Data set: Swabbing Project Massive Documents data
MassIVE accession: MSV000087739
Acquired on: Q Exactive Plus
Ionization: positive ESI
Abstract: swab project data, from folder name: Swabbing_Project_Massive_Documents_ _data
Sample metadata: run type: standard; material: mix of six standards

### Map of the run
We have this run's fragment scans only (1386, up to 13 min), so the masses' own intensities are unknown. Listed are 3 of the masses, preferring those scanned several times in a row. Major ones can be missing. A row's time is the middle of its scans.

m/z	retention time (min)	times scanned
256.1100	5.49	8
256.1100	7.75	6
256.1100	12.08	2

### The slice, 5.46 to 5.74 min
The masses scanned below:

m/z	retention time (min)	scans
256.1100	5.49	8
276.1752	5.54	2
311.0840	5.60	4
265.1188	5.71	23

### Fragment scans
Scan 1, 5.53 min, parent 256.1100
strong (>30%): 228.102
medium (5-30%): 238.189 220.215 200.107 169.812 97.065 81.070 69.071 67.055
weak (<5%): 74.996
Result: Low-mass fragments fit 81.070 C6H9+, 69.071 C5H9+, 67.055 C5H7+. Tentative formulas, best first: C14H14N3O2+, score 0.22.

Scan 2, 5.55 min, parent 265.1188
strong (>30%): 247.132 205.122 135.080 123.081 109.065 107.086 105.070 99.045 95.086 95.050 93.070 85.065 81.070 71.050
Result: Tentative composition C13H17N2O4+. A better scan would help confirm this. Estimated probability 0.81.
Assigned peaks:
m/z 71.050 C4H7O+
m/z 81.070 C6H9+
m/z 85.065 C5H9O+
m/z 93.070 C7H9+
m/z 95.050 C6H7O+
m/z 95.086 C7H11+
m/z 99.045 C5H7O2+
m/z 105.070 C8H9+
m/z 107.086 C8H11+
m/z 109.065 C7H9O+
m/z 123.081 C8H11O+
m/z 135.080 C9H11O+
Candidates for C13H16N2O4 [M+H]+, with the chance of each:
Phenylacetylglutamine, NC(=O)CCC(NC(=O)Cc1ccccc1)C(=O)O: 0.17
none of these: 0.83

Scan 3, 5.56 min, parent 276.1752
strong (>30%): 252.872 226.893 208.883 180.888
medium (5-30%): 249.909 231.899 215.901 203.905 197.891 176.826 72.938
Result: Tentative composition C20H22N+. Much of the strong signal is not assigned to this ion.

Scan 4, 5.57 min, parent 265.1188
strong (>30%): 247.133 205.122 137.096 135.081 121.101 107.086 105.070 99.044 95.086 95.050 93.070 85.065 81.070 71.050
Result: Tentative composition C13H17N2O4+. A better scan would help confirm this. Estimated probability 0.81.
Assigned peaks:
m/z 71.050 C4H7O+
m/z 81.070 C6H9+
m/z 85.065 C5H9O+
m/z 93.070 C7H9+
m/z 95.050 C6H7O+
m/z 95.086 C7H11+
m/z 99.044 C5H7O2+
m/z 105.070 C8H9+
m/z 107.086 C8H11+
m/z 121.101 C9H13+
m/z 135.081 C9H11O+
m/z 137.096 C9H13O+
Candidates for C13H16N2O4 [M+H]+, with the chance of each:
Phenylacetylglutamine, NC(=O)CCC(NC(=O)Cc1ccccc1)C(=O)O: 0.17
none of these: 0.83

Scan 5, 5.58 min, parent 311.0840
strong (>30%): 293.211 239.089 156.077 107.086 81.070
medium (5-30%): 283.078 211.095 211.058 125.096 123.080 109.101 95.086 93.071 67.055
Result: Low-mass fragments fit 109.101 C8H13+, 107.086 C8H11+, 95.086 C7H11+, 93.071 C7H9+, 81.070 C6H9+, 67.055 C5H7+.

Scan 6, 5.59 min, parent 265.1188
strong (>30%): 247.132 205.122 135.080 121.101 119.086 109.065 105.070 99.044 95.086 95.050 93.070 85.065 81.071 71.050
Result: Tentative composition C13H17N2O4+. A better scan would help confirm this. Estimated probability 0.81.
Assigned peaks:
m/z 71.050 C4H7O+
m/z 81.071 C6H9+
m/z 85.065 C5H9O+
m/z 93.070 C7H9+
m/z 95.050 C6H7O+
m/z 95.086 C7H11+
m/z 99.044 C5H7O2+
m/z 105.070 C8H9+
m/z 109.065 C7H9O+
m/z 119.086 C9H11+
m/z 121.101 C9H13+
m/z 135.080 C9H11O+
Candidates for C13H16N2O4 [M+H]+, with the chance of each:
Phenylacetylglutamine, NC(=O)CCC(NC(=O)Cc1ccccc1)C(=O)O: 0.17
none of these: 0.83

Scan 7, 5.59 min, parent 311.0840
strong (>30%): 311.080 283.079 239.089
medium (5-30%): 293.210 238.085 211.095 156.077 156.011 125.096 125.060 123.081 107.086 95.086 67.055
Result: Low-mass fragments fit 107.086 C8H11+, 95.086 C7H11+, 67.055 C5H7+.

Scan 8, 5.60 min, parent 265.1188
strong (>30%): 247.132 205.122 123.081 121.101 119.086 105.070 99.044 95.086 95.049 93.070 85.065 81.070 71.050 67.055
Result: Tentative composition C13H17N2O4+. A better scan would help confirm this. Estimated probability 0.81.
Assigned peaks:
m/z 67.055 C5H7+
m/z 71.050 C4H7O+
m/z 81.070 C6H9+
m/z 85.065 C5H9O+
m/z 93.070 C7H9+
m/z 95.049 C6H7O+
m/z 95.086 C7H11+
m/z 99.044 C5H7O2+
m/z 105.070 C8H9+
m/z 119.086 C9H11+
m/z 121.101 C9H13+
m/z 123.081 C8H11O+
Candidates for C13H16N2O4 [M+H]+, with the chance of each:
Phenylacetylglutamine, NC(=O)CCC(NC(=O)Cc1ccccc1)C(=O)O: 0.17
none of these: 0.83

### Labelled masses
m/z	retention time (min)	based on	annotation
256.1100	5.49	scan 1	unassigned
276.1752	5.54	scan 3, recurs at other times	tentatively C20H22N+ (the spectrum may be mixed) (perhaps background, or a peak's tail)
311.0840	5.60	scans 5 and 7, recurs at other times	unassigned (perhaps background, or a peak's tail)
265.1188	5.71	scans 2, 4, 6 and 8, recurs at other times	tentatively C13H17N2O4+ (perhaps background, or a peak's tail)